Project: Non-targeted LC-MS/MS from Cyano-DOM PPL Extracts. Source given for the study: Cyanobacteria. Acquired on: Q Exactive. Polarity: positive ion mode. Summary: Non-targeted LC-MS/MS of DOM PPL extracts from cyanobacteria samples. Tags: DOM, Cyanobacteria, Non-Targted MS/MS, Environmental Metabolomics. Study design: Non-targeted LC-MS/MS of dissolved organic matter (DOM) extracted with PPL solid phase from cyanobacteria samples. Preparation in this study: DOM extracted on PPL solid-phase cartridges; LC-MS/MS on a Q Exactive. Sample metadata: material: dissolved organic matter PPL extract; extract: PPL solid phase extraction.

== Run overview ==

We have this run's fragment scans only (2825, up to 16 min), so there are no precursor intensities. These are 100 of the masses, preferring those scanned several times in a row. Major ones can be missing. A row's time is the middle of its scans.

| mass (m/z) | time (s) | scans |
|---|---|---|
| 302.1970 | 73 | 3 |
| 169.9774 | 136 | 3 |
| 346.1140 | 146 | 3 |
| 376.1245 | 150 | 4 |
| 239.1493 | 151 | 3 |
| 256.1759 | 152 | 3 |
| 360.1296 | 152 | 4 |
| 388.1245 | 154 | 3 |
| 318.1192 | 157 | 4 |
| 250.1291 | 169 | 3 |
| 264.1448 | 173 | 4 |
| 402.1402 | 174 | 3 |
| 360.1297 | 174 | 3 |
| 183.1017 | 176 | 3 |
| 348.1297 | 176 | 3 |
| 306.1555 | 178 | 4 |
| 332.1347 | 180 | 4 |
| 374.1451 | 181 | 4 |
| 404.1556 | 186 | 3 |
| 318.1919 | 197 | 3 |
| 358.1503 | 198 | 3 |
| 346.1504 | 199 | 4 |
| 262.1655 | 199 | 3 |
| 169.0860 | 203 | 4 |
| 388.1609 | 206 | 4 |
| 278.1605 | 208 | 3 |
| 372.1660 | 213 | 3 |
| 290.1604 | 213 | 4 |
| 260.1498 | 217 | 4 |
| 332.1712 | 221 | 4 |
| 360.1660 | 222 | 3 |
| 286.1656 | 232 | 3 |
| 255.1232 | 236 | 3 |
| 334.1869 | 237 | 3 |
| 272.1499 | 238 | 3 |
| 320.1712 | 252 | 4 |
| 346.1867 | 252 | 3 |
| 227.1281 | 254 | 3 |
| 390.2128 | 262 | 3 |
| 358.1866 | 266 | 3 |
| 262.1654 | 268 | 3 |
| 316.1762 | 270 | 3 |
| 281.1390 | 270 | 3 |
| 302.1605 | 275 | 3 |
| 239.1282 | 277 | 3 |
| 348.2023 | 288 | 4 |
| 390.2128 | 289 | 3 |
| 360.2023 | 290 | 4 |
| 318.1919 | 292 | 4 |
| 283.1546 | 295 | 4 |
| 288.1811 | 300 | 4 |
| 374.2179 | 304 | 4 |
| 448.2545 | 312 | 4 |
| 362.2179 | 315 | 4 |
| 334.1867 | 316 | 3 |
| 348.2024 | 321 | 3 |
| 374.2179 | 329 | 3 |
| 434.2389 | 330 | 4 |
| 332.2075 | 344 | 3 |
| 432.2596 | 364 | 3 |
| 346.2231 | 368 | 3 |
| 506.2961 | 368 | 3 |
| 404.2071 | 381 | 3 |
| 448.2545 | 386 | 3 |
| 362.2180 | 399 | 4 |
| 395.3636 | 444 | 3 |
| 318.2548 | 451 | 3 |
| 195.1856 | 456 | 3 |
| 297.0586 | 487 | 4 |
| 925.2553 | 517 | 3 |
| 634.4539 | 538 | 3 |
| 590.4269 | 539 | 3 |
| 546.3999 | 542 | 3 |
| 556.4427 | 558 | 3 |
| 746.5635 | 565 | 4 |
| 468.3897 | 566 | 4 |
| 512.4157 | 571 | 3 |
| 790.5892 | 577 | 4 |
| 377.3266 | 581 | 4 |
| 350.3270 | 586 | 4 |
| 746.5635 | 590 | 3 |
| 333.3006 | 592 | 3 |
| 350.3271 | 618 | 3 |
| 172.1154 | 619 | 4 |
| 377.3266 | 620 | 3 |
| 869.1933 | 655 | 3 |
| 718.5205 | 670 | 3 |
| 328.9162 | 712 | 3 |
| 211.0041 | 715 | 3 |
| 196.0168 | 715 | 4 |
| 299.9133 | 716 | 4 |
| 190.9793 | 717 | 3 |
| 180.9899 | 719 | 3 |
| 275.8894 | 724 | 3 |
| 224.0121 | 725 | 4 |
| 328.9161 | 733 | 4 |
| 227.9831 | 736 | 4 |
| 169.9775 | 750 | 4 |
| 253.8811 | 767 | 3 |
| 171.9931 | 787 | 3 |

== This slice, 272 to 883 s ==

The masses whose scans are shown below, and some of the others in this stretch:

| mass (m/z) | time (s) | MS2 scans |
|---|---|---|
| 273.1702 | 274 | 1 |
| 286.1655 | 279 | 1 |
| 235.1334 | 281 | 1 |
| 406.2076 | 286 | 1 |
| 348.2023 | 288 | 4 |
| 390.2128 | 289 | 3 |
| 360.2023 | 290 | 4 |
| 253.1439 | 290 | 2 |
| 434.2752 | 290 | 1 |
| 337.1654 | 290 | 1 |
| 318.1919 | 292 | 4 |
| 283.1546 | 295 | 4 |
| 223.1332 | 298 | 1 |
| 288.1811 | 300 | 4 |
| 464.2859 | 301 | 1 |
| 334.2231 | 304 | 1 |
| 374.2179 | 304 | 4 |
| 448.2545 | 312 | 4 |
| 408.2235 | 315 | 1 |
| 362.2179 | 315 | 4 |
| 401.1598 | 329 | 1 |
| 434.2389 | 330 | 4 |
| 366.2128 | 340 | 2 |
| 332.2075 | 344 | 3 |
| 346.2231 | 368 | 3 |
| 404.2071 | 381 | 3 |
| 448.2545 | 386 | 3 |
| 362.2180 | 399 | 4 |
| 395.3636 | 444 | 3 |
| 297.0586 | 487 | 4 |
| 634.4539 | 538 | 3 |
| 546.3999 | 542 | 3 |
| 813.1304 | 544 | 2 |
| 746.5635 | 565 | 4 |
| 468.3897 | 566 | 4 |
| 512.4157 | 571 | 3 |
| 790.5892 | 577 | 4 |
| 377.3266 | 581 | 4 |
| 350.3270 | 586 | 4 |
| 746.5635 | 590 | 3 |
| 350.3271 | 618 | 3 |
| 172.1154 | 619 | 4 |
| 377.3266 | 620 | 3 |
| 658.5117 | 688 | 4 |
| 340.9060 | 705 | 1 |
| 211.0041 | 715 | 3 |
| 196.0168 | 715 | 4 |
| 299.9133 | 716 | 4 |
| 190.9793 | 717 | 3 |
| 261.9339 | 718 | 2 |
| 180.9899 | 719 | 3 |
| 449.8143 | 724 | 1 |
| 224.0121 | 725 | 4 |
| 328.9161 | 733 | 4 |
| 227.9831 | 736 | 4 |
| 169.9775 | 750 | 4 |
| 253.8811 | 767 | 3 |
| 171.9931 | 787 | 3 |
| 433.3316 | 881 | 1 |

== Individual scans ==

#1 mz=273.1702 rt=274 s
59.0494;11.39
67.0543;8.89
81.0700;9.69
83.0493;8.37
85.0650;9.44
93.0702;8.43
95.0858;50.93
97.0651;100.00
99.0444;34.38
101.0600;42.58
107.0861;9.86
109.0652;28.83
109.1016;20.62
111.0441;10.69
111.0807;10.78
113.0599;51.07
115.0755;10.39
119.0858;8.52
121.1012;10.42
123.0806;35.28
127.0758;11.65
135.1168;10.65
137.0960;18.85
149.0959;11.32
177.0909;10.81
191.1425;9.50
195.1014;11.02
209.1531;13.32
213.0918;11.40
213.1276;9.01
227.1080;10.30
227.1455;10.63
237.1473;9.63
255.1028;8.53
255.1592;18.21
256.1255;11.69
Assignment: Ion C14H25O5+, likely [M+H]+ of C14H24O5; structure open. Confidence 0.87.
Peak assignments: 59.0494: C3H7O+ | 67.0543: C5H7+ | 81.0700: C6H9+ | 83.0493: C5H7O+ | 85.0650: C5H9O+ | 93.0702: C7H9+ | 95.0858: C7H11+ | 97.0651: C6H9O+ | 99.0444: C5H7O2+ | 101.0600: C5H9O2+ | 107.0861: C8H11+ | 109.0652: C7H9O+ | 109.1016: C8H13+ | 111.0441: C6H7O2+ | 111.0807: C7H11O+ | 113.0599: C6H9O2+ | 115.0755: C6H11O2+ | 119.0858: C9H11+ | 121.1012: C9H13+ | 123.0806: C8H11O+ | 127.0758: C7H11O2+ | 135.1168: C10H15+ | 137.0960: C9H13O+ | 149.0959: C10H13O+ | 177.0909: C11H13O2+ | 191.1425: C13H19O+ | 195.1014: C11H15O3+ | 209.1531: C13H21O2+ (CH2O2 + H2O lost) | 255.1592: C14H23O4+ (H2O lost)

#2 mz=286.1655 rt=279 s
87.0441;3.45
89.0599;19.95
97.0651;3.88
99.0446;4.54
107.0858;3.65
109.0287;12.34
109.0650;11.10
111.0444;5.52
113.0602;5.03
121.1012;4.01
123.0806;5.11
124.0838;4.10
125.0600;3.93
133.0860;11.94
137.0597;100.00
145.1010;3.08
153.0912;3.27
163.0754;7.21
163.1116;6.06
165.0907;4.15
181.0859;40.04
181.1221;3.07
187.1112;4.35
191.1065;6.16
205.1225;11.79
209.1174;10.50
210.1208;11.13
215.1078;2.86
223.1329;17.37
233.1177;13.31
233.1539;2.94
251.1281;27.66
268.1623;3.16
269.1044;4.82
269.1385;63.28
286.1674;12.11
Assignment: [M+NH4]+ of C14H20O5; best candidate, uncertain: benzo-15-crown-5, c1ccc2c(c1)OCCOCCOCCOCCO2. Confidence 0.62.
Chance of each structure for C14H20O5 [M+NH4]+: benzo-15-crown-5, c1ccc2c(c1)OCCOCCOCCOCCO2 0.62 | c1cc2ccc1OCCOCCOCCOCCO2 0.05 | none of these 0.33
Peak assignments: 89.0599: C4H9O2+ | 99.0446: C5H7O2+ | 109.0287: C6H5O2+ | 109.0650: C7H9O+ | 111.0444: C6H7O2+ | 113.0602: C6H9O2+ | 121.1012: C9H13+ | 123.0806: C8H11O+ | 133.0860: C6H13O3+ | 137.0597: C8H9O2+ | 163.1116: C11H15O+ | 165.0907: C10H13O2+ | 181.0859: C10H13O3+ | 187.1112: C13H15O+ | 191.1065: C12H15O2+ | 205.1225: C13H17O2+ | 209.1174: C12H17O3+ (C2H7NO2 lost) | 223.1329: C13H19O3+ (CH5NO2 lost) | 233.1177: C14H17O3+ (2 H2O + NH3 lost) | 251.1281: C14H19O4+ (H2O + NH3 lost) | 269.1385: C14H21O5+ (NH3 lost) | 286.1674: precursor

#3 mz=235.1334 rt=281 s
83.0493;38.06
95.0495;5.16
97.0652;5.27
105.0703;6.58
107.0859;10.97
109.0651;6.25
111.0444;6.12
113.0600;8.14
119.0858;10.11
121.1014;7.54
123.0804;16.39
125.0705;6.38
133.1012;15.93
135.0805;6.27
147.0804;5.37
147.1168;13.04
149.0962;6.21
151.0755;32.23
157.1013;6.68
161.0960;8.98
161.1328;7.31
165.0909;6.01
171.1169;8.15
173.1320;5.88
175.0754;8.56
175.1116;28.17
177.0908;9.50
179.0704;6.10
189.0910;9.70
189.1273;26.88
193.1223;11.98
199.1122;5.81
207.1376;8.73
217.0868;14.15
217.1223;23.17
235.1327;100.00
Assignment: The ion is C14H19O3+. Confidence 1.00.
Peak assignments: 83.0493: C5H7O+ | 95.0495: C6H7O+ | 97.0652: C6H9O+ | 105.0703: C8H9+ | 107.0859: C8H11+ | 109.0651: C7H9O+ | 111.0444: C6H7O2+ | 113.0600: C6H9O2+ | 119.0858: C9H11+ | 121.1014: C9H13+ | 123.0804: C8H11O+ | 133.1012: C10H13+ | 135.0805: C9H11O+ | 147.0804: C10H11O+ (C4H8O2 lost) | 147.1168: C11H15+ (C3H4O3 lost) | 149.0962: C10H13O+ (C4H6O2 lost) | 151.0755: C9H11O2+ (C5H8O lost) | 157.1013: C12H13+ (C2H6O3 lost) | 161.0960: C11H13O+ (C3H6O2 lost) | 161.1328: C12H17+ (C2H2O3 lost) | 165.0909: C10H13O2+ (C4H6O lost) | 171.1169: C13H15+ (CH2O2 + H2O lost) | 173.1320: C13H17+ (CH2O3 lost) | 175.0754: C11H11O2+ (C3H8O lost) | 175.1116: C12H15O+ (C2H4O2 lost) | 177.0908: C11H13O2+ (C3H6O lost) | 179.0704: C10H11O3+ (C4H8 lost) | 189.0910: C12H13O2+ (C2H6O lost) | 189.1273: C13H17O+ (CH2O2 lost) | 193.1223: C12H17O2+ (C2H2O lost) | 199.1122: C14H15O+ (2 H2O lost) | 207.1376: C13H19O2+ (CO lost) | 217.1223: C14H17O2+ (H2O lost) | 235.1327: precursor

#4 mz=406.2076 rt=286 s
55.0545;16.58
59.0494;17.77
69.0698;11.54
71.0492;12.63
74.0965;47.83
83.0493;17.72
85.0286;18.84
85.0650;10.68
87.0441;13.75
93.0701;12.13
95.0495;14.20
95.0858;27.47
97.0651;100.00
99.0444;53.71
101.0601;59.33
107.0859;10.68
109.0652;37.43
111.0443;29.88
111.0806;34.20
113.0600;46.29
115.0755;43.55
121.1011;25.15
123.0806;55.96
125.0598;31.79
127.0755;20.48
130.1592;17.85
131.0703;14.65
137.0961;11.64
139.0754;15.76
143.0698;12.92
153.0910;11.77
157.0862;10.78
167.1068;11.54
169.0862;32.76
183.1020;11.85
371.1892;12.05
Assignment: Ion formula probably C18H32NO9+. This ion alone may not settle the call. Confidence 0.86.
Peak assignments: 55.0545: C4H7+ | 59.0494: C3H7O+ | 69.0698: C5H9+ | 71.0492: C4H7O+ | 74.0965: C4H12N+ | 83.0493: C5H7O+ | 85.0286: C4H5O2+ | 85.0650: C5H9O+ | 87.0441: C4H7O2+ | 93.0701: C7H9+ | 95.0495: C6H7O+ | 95.0858: C7H11+ | 97.0651: C6H9O+ | 99.0444: C5H7O2+ | 101.0601: C5H9O2+ | 107.0859: C8H11+ | 109.0652: C7H9O+ | 111.0443: C6H7O2+ | 111.0806: C7H11O+ | 113.0600: C6H9O2+ | 115.0755: C6H11O2+ | 121.1011: C9H13+ | 123.0806: C8H11O+ | 125.0598: C7H9O2+ | 127.0755: C7H11O2+ | 130.1592: C8H20N+ | 131.0703: C6H11O3+ | 137.0961: C9H13O+ | 139.0754: C8H11O2+ | 143.0698: C7H11O3+ | 153.0910: C9H13O2+ | 157.0862: C8H13O3+ | 167.1068: C10H15O2+ | 169.0862: C9H13O3+ | 183.1020: C10H15O3+

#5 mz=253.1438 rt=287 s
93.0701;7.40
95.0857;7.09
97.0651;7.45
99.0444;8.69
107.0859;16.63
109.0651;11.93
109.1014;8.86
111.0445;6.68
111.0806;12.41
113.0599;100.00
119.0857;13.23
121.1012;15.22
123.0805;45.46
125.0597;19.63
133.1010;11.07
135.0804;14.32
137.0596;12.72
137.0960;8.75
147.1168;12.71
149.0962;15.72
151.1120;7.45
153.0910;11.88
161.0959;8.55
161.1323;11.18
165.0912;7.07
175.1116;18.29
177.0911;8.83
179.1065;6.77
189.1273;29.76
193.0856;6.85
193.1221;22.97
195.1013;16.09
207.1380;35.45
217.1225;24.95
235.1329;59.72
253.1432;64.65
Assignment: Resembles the [M+H-H2O]+ spectrum of artemisinin (CC1CCC2C(C)C(=O)OC3OC4(C)CCC1C32OO4, m/z 265.1434); the precursor differs by -C. Ion formula C14H21O4+. The link is tentative.
Peak assignments: 93.0701: C7H9+ | 95.0857: C7H11+ | 97.0651: C6H9O+ | 99.0444: C5H7O2+ | 107.0859: C8H11+ | 109.0651: C7H9O+ | 109.1014: C8H13+ | 111.0806: C7H11O+ | 113.0599: C6H9O2+ | 119.0857: C9H11+ | 121.1012: C9H13+ | 123.0805: C8H11O+ | 125.0597: C7H9O2+ | 133.1010: C10H13+ | 135.0804: C9H11O+ | 137.0960: C9H13O+ | 147.1168: C11H15+ | 149.0962: C10H13O+ | 151.1120: C10H15O+ | 153.0910: C9H13O2+ | 161.0959: C11H13O+ (C3H8O3 lost) | 161.1323: C12H17+ (C2H4O4 lost) | 165.0912: C10H13O2+ (C4H8O2 lost) | 175.1116: C12H15O+ (C2H6O3 lost) | 177.0911: C11H13O2+ (C3H8O2 lost) | 179.1065: C11H15O2+ (C3H6O2 lost) | 189.1273: C13H17O+ (CH2O2 + H2O lost) | 193.1221: C12H17O2+ (C2H4O2 lost) | 195.1013: C11H15O3+ (C3H6O lost) | 207.1380: C13H19O2+ (CH2O2 lost) | 217.1225: C14H17O2+ (2 H2O lost) | 235.1329: C14H19O3+ (H2O lost) | 253.1432: precursor

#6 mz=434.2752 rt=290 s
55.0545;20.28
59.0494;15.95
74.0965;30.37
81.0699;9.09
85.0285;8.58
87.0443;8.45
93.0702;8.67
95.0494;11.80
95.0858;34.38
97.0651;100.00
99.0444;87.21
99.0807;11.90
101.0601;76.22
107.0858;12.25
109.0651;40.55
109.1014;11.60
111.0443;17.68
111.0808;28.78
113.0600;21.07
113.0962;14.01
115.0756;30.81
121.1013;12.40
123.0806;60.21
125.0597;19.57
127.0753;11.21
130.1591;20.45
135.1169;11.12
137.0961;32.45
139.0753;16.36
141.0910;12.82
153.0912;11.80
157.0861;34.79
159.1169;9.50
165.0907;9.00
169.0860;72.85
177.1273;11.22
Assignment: Ion formula probably C21H40NO8+. Confidence 0.89.
Peak assignments: 55.0545: C4H7+ | 59.0494: C3H7O+ | 81.0699: C6H9+ | 85.0285: C4H5O2+ | 87.0443: C4H7O2+ | 93.0702: C7H9+ | 95.0494: C6H7O+ | 95.0858: C7H11+ | 97.0651: C6H9O+ | 99.0444: C5H7O2+ | 99.0807: C6H11O+ | 101.0601: C5H9O2+ | 107.0858: C8H11+ | 109.0651: C7H9O+ | 109.1014: C8H13+ | 111.0443: C6H7O2+ | 111.0808: C7H11O+ | 113.0600: C6H9O2+ | 113.0962: C7H13O+ | 115.0756: C6H11O2+ | 121.1013: C9H13+ | 123.0806: C8H11O+ | 125.0597: C7H9O2+ | 127.0753: C7H11O2+ | 135.1169: C10H15+ | 137.0961: C9H13O+ | 139.0753: C8H11O2+ | 141.0910: C8H13O2+ | 153.0912: C9H13O2+ | 157.0861: C8H13O3+ | 159.1169: C12H15+ | 165.0907: C10H13O2+ | 169.0860: C9H13O3+ | 177.1273: C12H17O+

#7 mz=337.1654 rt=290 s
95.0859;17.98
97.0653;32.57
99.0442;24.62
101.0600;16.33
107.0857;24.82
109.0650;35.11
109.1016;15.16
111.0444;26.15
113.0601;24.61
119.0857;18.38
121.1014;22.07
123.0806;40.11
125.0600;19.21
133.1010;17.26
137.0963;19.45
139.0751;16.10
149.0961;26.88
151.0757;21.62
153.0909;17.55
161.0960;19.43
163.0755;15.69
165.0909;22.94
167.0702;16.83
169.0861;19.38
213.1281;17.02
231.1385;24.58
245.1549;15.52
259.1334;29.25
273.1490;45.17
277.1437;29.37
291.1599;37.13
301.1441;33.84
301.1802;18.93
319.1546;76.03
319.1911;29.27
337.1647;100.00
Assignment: The ion is C18H25O6+. Confidence 0.99.
Peak assignments: 95.0859: C7H11+ | 97.0653: C6H9O+ | 99.0442: C5H7O2+ | 101.0600: C5H9O2+ | 107.0857: C8H11+ | 109.0650: C7H9O+ | 109.1016: C8H13+ | 111.0444: C6H7O2+ | 113.0601: C6H9O2+ | 119.0857: C9H11+ | 121.1014: C9H13+ | 123.0806: C8H11O+ | 125.0600: C7H9O2+ | 133.1010: C10H13+ | 137.0963: C9H13O+ | 139.0751: C8H11O2+ | 149.0961: C10H13O+ | 151.0757: C9H11O2+ | 153.0909: C9H13O2+ | 161.0960: C11H13O+ | 163.0755: C10H11O2+ | 165.0909: C10H13O2+ | 167.0702: C9H11O3+ | 169.0861: C9H13O3+ | 213.1281: C15H17O+ | 231.1385: C15H19O2+ | 245.1549: C16H21O2+ (C2H4O4 lost) | 259.1334: C16H19O3+ (C2H6O3 lost) | 273.1490: C17H21O3+ (CH2O2 + H2O lost) | 277.1437: C16H21O4+ (C2H4O2 lost) | 291.1599: C17H23O4+ (CH2O2 lost) | 301.1441: C18H21O4+ (2 H2O lost) | 319.1546: C18H23O5+ (H2O lost) | 337.1647: precursor

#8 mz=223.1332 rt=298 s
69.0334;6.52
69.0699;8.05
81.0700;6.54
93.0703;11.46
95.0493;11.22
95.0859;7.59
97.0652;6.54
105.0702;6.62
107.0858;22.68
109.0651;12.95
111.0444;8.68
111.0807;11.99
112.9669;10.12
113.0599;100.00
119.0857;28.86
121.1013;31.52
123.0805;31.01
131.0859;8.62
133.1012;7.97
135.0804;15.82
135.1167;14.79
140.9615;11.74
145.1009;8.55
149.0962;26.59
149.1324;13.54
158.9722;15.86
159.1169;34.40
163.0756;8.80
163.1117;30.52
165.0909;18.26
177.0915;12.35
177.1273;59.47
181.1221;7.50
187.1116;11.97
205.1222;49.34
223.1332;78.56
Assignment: The ion is C13H19O3+. Confidence 1.00.
Peak assignments: 69.0334: C4H5O+ | 69.0699: C5H9+ | 81.0700: C6H9+ | 93.0703: C7H9+ | 95.0493: C6H7O+ | 95.0859: C7H11+ | 97.0652: C6H9O+ | 105.0702: C8H9+ | 107.0858: C8H11+ | 109.0651: C7H9O+ | 111.0444: C6H7O2+ | 111.0807: C7H11O+ | 113.0599: C6H9O2+ | 119.0857: C9H11+ | 121.1013: C9H13+ | 123.0805: C8H11O+ | 131.0859: C10H11+ (C3H8O3 lost) | 133.1012: C10H13+ (C3H6O3 lost) | 135.0804: C9H11O+ (C4H8O2 lost) | 135.1167: C10H15+ (C3H4O3 lost) | 145.1009: C11H13+ (C2H6O3 lost) | 149.0962: C10H13O+ (C3H6O2 lost) | 149.1324: C11H17+ (C2H2O3 lost) | 159.1169: C12H15+ (CH2O2 + H2O lost) | 163.0756: C10H11O2+ (C3H8O lost) | 163.1117: C11H15O+ (C2H4O2 lost) | 165.0909: C10H13O2+ (C3H6O lost) | 177.0915: C11H13O2+ (C2H6O lost) | 177.1273: C12H17O+ (CH2O2 lost) | 181.1221: C11H17O2+ (C2H2O lost) | 187.1116: C13H15O+ (2 H2O lost) | 205.1222: C13H17O2+ (H2O lost) | 223.1332: precursor

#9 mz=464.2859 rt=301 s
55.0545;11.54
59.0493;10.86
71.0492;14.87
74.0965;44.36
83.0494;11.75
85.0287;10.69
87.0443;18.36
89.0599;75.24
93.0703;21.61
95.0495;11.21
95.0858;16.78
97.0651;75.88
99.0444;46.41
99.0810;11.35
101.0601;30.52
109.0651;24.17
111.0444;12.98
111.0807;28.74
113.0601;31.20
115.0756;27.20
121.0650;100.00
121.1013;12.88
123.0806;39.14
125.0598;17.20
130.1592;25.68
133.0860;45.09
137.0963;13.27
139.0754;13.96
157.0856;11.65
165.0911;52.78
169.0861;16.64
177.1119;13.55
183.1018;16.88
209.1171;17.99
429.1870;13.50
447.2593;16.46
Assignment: The ion is C22H42NO9+. Confidence 0.97.
Peak assignments: 55.0545: C4H7+ | 59.0493: C3H7O+ | 71.0492: C4H7O+ | 83.0494: C5H7O+ | 85.0287: C4H5O2+ | 87.0443: C4H7O2+ | 89.0599: C4H9O2+ | 93.0703: C7H9+ | 95.0495: C6H7O+ | 95.0858: C7H11+ | 97.0651: C6H9O+ | 99.0444: C5H7O2+ | 99.0810: C6H11O+ | 101.0601: C5H9O2+ | 109.0651: C7H9O+ | 111.0444: C6H7O2+ | 111.0807: C7H11O+ | 113.0601: C6H9O2+ | 115.0756: C6H11O2+ | 121.0650: C8H9O+ | 121.1013: C9H13+ | 123.0806: C8H11O+ | 125.0598: C7H9O2+ | 133.0860: C6H13O3+ | 137.0963: C9H13O+ | 139.0754: C8H11O2+ | 157.0856: C8H13O3+ | 165.0911: C10H13O2+ | 169.0861: C9H13O3+ | 177.1119: C8H17O4+ | 183.1018: C10H15O3+ | 209.1171: C12H17O3+ | 447.2593: C22H39O9+ (NH3 lost)

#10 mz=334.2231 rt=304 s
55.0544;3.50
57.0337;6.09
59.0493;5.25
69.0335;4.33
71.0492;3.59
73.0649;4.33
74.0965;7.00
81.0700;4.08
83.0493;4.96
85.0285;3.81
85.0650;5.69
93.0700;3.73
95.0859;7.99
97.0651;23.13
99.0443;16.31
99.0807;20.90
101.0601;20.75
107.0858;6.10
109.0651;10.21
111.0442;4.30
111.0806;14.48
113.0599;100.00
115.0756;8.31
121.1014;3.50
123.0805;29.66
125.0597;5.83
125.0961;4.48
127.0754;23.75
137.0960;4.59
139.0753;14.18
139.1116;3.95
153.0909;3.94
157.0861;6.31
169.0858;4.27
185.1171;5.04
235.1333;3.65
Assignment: Ion C16H32NO6+, likely [M+NH4]+ of C16H28O6; structure open. Confidence 0.94.
Peak assignments: 57.0337: C3H5O+ | 59.0493: C3H7O+ | 69.0335: C4H5O+ | 73.0649: C4H9O+ | 81.0700: C6H9+ | 83.0493: C5H7O+ | 85.0650: C5H9O+ | 95.0859: C7H11+ | 97.0651: C6H9O+ | 99.0443: C5H7O2+ | 99.0807: C6H11O+ | 101.0601: C5H9O2+ | 107.0858: C8H11+ | 109.0651: C7H9O+ | 111.0442: C6H7O2+ | 111.0806: C7H11O+ | 113.0599: C6H9O2+ | 115.0756: C6H11O2+ | 123.0805: C8H11O+ | 125.0597: C7H9O2+ | 125.0961: C8H13O+ | 127.0754: C7H11O2+ | 137.0960: C9H13O+ | 139.0753: C8H11O2+ | 157.0861: C8H13O3+ | 169.0858: C9H13O3+ | 185.1171: C10H17O3+

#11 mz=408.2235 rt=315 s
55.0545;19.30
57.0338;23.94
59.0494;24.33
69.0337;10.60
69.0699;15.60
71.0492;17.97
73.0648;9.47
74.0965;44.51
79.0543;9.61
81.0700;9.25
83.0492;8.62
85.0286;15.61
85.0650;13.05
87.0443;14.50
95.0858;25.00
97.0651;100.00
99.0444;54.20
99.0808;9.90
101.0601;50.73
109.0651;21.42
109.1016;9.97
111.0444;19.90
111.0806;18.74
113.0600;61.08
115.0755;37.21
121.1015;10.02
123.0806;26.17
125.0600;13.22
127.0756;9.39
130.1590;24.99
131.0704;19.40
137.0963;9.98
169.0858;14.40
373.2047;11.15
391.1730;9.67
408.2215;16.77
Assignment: The ion is C18H34NO9+. Confidence 1.00.
Peak assignments: 55.0545: C4H7+ | 57.0338: C3H5O+ | 59.0494: C3H7O+ | 69.0337: C4H5O+ | 69.0699: C5H9+ | 71.0492: C4H7O+ | 73.0648: C4H9O+ | 79.0543: C6H7+ | 81.0700: C6H9+ | 83.0492: C5H7O+ | 85.0286: C4H5O2+ | 85.0650: C5H9O+ | 87.0443: C4H7O2+ | 95.0858: C7H11+ | 97.0651: C6H9O+ | 99.0444: C5H7O2+ | 99.0808: C6H11O+ | 101.0601: C5H9O2+ | 109.0651: C7H9O+ | 109.1016: C8H13+ | 111.0444: C6H7O2+ | 111.0806: C7H11O+ | 113.0600: C6H9O2+ | 115.0755: C6H11O2+ | 121.1015: C9H13+ | 123.0806: C8H11O+ | 125.0600: C7H9O2+ | 127.0756: C7H11O2+ | 131.0704: C6H11O3+ | 137.0963: C9H13O+ | 169.0858: C9H13O3+ | 408.2215: precursor

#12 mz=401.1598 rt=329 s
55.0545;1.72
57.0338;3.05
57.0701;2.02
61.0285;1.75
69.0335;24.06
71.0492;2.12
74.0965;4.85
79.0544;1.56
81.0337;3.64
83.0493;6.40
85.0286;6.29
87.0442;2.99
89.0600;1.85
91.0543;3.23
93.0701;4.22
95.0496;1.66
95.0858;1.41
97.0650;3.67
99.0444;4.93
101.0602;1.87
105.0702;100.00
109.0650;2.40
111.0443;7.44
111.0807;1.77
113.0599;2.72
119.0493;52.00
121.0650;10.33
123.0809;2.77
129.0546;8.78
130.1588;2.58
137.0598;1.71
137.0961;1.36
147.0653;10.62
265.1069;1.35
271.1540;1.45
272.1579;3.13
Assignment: Ion formula probably C22H25O7+. Confidence 0.82.
Peak assignments: 69.0335: C4H5O+ | 83.0493: C5H7O+ | 85.0286: C4H5O2+ | 93.0701: C7H9+ | 99.0444: C5H7O2+ | 105.0702: C8H9+ | 111.0443: C6H7O2+ | 119.0493: C8H7O+ | 121.0650: C8H9O+ | 129.0546: C6H9O3+ | 147.0653: C6H11O4+

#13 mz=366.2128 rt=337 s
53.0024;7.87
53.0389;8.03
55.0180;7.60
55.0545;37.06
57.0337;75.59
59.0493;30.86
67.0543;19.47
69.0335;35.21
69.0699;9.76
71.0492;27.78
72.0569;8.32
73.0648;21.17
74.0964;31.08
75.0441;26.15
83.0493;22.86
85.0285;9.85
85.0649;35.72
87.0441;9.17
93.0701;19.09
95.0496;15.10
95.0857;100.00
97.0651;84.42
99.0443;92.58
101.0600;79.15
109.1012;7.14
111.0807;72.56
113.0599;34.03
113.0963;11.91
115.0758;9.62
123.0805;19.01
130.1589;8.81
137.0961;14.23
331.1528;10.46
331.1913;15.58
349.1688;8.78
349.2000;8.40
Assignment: The ion is C16H32NO8+. Confidence 0.97.
Peak assignments: 53.0024: C3HO+ | 53.0389: C4H5+ | 55.0180: C3H3O+ | 55.0545: C4H7+ | 57.0337: C3H5O+ | 59.0493: C3H7O+ | 67.0543: C5H7+ | 69.0335: C4H5O+ | 69.0699: C5H9+ | 71.0492: C4H7O+ | 73.0648: C4H9O+ | 75.0441: C3H7O2+ | 83.0493: C5H7O+ | 85.0285: C4H5O2+ | 85.0649: C5H9O+ | 87.0441: C4H7O2+ | 93.0701: C7H9+ | 95.0496: C6H7O+ | 95.0857: C7H11+ | 97.0651: C6H9O+ | 99.0443: C5H7O2+ | 101.0600: C5H9O2+ | 109.1012: C8H13+ | 111.0807: C7H11O+ | 113.0599: C6H9O2+ | 113.0963: C7H13O+ | 115.0758: C6H11O2+ | 123.0805: C8H11O+ | 137.0961: C9H13O+

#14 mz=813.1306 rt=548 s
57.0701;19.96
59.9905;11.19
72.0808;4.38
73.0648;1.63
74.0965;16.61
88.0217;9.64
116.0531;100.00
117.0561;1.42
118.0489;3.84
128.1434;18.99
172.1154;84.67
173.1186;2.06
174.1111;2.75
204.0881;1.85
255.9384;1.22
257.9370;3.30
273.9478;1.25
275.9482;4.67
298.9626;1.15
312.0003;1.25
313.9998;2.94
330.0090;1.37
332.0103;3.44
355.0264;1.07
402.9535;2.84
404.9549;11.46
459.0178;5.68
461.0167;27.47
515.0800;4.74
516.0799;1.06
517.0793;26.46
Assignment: Low-mass fragments fit 128.1434 C8H18N+, 74.0965 C4H12N+, 57.0701 C4H9+.

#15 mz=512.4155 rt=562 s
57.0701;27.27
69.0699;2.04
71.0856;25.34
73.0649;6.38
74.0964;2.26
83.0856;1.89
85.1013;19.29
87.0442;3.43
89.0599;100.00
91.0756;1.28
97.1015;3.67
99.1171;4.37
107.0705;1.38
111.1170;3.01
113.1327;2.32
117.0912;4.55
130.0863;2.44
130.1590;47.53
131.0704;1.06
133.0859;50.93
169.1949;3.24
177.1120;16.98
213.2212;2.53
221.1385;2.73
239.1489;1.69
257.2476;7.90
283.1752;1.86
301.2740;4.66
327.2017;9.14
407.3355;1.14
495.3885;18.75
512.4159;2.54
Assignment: Ion formula probably C26H58NO8+. Confidence 0.88. Class: Organooxygen compounds.
Peak assignments: 57.0701: C4H9+ | 71.0856: C5H11+ | 73.0649: C4H9O+ | 85.1013: C6H13+ | 89.0599: C4H9O2+ | 99.1171: C7H15+ | 117.0912: C6H13O2+ | 133.0859: C6H13O3+ | 177.1120: C8H17O4+ | 257.2476: C16H33O2+ | 327.2017: C14H31O8+ | 495.3885: C26H55O8+ (NH3 lost) | 512.4159: precursor

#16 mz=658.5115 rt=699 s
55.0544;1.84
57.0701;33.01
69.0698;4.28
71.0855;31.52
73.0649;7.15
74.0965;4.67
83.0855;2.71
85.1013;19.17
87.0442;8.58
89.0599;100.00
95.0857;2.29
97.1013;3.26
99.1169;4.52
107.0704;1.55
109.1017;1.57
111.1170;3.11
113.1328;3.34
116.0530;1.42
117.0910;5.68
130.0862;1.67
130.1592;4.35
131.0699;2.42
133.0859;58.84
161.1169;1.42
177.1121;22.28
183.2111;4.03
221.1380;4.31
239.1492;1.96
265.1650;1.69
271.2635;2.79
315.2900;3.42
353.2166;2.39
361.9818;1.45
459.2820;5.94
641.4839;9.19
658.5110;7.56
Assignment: Tentatively C13-Alcohol-10-ethoxylate, CCCCCCCCCCCCCOCCOCCOCCOCCOCCOCCOCCOCCOCCOCCO or a related isomer (C33H68O11, [M+NH4]+). Confidence 0.53. Class: Organooxygen compounds.
Chance of each structure for C33H68O11 [M+NH4]+: C13-Alcohol-10-ethoxylate, CCCCCCCCCCCCCOCCOCCOCCOCCOCCOCCOCCOCCOCCOCCO 0.38 | CC(C)CCCCCCCCCCOCCOCCOCCOCCOCCOCCOCCOCCOCCOCCO 0.04 | none of these 0.58
Peak assignments: 57.0701: C4H9+ | 69.0698: C5H9+ | 71.0855: C5H11+ | 73.0649: C4H9O+ | 85.1013: C6H13+ | 87.0442: C4H7O2+ | 89.0599: C4H9O2+ | 99.1169: C7H15+ | 117.0910: C6H13O2+ | 133.0859: C6H13O3+ | 177.1121: C8H17O4+ | 183.2111: C13H27+ | 221.1380: C10H21O5+ | 459.2820: C20H43O11+ | 641.4839: C33H69O11+ (NH3 lost) | 658.5110: precursor

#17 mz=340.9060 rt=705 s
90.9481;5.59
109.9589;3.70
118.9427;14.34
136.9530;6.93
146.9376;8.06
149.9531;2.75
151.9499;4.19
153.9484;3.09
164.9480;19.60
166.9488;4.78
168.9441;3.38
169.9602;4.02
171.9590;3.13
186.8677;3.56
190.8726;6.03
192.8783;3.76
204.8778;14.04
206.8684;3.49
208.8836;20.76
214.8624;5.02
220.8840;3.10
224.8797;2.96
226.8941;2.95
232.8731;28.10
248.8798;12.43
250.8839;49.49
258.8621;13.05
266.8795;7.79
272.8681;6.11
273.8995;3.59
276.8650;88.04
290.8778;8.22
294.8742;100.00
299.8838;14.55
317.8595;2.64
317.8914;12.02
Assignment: Reads as inorganic or metal-containing ion. Confidence 0.80.

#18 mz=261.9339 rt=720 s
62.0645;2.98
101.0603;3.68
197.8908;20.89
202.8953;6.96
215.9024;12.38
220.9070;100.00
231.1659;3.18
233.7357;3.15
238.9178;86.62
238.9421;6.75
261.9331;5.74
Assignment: Reads as inorganic or metal-containing ion. Confidence 0.80.

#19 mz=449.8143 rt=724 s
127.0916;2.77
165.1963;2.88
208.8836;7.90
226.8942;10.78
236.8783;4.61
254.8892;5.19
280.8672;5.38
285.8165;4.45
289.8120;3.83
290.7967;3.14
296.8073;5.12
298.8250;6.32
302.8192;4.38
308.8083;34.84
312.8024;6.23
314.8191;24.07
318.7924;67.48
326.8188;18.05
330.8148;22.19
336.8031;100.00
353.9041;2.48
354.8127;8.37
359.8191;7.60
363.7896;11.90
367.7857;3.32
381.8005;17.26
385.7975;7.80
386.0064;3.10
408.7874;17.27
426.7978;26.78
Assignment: Reads as inorganic or metal-containing ion. Confidence 0.80.

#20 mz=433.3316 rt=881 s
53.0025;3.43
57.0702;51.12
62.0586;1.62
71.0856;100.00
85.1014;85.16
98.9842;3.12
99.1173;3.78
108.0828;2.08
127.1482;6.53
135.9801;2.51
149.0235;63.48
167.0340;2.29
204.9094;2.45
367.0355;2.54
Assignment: Ion C27H45O4+, likely [M+H]+ of C27H44O4; structure open. Confidence 0.92. Class: Benzene and substituted derivatives.
Chance of each structure for C27H44O4 [M+H]+: CC(C)CCCCCCCOC(=O)c1ccccc1C(=O)OCCCCCCC(C)C 0.14 | 2-O-decyl 1-O-nonyl benzene-1,2-dicarboxylate, CCCCCCCCCCOC(=O)c1ccccc1C(=O)OCCCCCCCCC 0.09 | none of these 0.77
Peak assignments: 57.0702: C4H9+ | 71.0856: C5H11+ | 85.1014: C6H13+ | 127.1482: C9H19+ | 149.0235: C8H5O3+

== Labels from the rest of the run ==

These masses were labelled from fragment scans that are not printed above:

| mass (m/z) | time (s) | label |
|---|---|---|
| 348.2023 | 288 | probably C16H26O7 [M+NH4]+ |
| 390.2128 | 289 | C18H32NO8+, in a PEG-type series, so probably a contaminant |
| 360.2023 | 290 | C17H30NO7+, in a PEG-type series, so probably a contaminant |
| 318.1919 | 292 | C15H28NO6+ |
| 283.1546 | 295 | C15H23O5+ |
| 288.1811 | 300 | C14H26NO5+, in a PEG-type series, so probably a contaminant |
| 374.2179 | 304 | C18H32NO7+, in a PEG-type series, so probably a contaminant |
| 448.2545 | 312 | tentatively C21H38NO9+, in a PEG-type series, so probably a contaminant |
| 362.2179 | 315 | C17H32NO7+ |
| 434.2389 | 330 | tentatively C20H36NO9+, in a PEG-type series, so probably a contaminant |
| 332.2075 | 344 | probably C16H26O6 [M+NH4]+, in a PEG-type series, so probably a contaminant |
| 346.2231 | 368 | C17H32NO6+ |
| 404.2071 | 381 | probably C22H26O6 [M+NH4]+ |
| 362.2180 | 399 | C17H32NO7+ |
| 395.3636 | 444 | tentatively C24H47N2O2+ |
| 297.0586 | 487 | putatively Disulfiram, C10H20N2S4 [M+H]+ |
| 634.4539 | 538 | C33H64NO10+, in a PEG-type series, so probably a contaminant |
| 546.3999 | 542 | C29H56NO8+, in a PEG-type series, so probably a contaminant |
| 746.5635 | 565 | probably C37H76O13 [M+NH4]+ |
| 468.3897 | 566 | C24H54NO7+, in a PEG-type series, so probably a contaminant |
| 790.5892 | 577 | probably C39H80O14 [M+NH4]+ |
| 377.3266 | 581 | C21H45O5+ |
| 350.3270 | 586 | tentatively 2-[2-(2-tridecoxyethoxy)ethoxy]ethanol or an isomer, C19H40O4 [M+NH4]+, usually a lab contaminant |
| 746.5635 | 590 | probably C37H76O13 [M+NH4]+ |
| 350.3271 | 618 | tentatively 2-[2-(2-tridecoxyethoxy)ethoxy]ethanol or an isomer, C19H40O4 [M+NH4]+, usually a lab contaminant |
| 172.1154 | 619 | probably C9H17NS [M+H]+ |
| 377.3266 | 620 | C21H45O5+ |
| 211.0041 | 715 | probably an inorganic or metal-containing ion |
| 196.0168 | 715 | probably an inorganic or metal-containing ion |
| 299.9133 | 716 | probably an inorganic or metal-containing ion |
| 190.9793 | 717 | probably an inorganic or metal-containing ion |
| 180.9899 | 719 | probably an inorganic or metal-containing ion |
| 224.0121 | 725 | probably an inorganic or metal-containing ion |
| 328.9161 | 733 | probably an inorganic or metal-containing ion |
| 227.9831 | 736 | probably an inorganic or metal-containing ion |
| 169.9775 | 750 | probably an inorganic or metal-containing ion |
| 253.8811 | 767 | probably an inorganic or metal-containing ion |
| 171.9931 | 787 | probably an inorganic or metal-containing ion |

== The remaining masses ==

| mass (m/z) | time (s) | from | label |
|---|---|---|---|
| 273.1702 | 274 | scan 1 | probably C14H24O5 [M+H]+ |
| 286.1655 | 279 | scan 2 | tentatively benzo-15-crown-5, C14H20O5 [M+NH4]+, usually a lab contaminant |
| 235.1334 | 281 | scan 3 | C14H19O3+ |
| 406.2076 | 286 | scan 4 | tentatively C18H32NO9+ |
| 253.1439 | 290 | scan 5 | C14H21O4+ |
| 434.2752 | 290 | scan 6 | tentatively C21H40NO8+ |
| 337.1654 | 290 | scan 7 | C18H25O6+ |
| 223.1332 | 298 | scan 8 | C13H19O3+ |
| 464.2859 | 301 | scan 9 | C22H42NO9+, in a PEG-type series, so probably a contaminant |
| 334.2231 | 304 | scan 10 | probably C16H28O6 [M+NH4]+ |
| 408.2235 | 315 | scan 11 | C18H34NO9+ |
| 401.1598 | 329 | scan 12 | tentatively C22H25O7+ |
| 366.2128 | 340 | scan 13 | C16H32NO8+ |
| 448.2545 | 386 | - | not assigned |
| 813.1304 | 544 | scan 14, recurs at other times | not assigned (perhaps background, or a peak's tail) |
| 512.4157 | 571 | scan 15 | tentatively C26H58NO8+, in a PEG-type series, so probably a contaminant |
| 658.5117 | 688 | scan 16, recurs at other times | tentatively C13-Alcohol-10-ethoxylate or an isomer, C33H68O11 [M+NH4]+, usually a lab contaminant (perhaps background, or a peak's tail) |
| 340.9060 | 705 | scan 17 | probably an inorganic or metal-containing ion |
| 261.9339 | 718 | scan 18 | probably an inorganic or metal-containing ion |
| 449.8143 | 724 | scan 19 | probably an inorganic or metal-containing ion |
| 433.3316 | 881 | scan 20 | probably C27H44O4 [M+H]+ |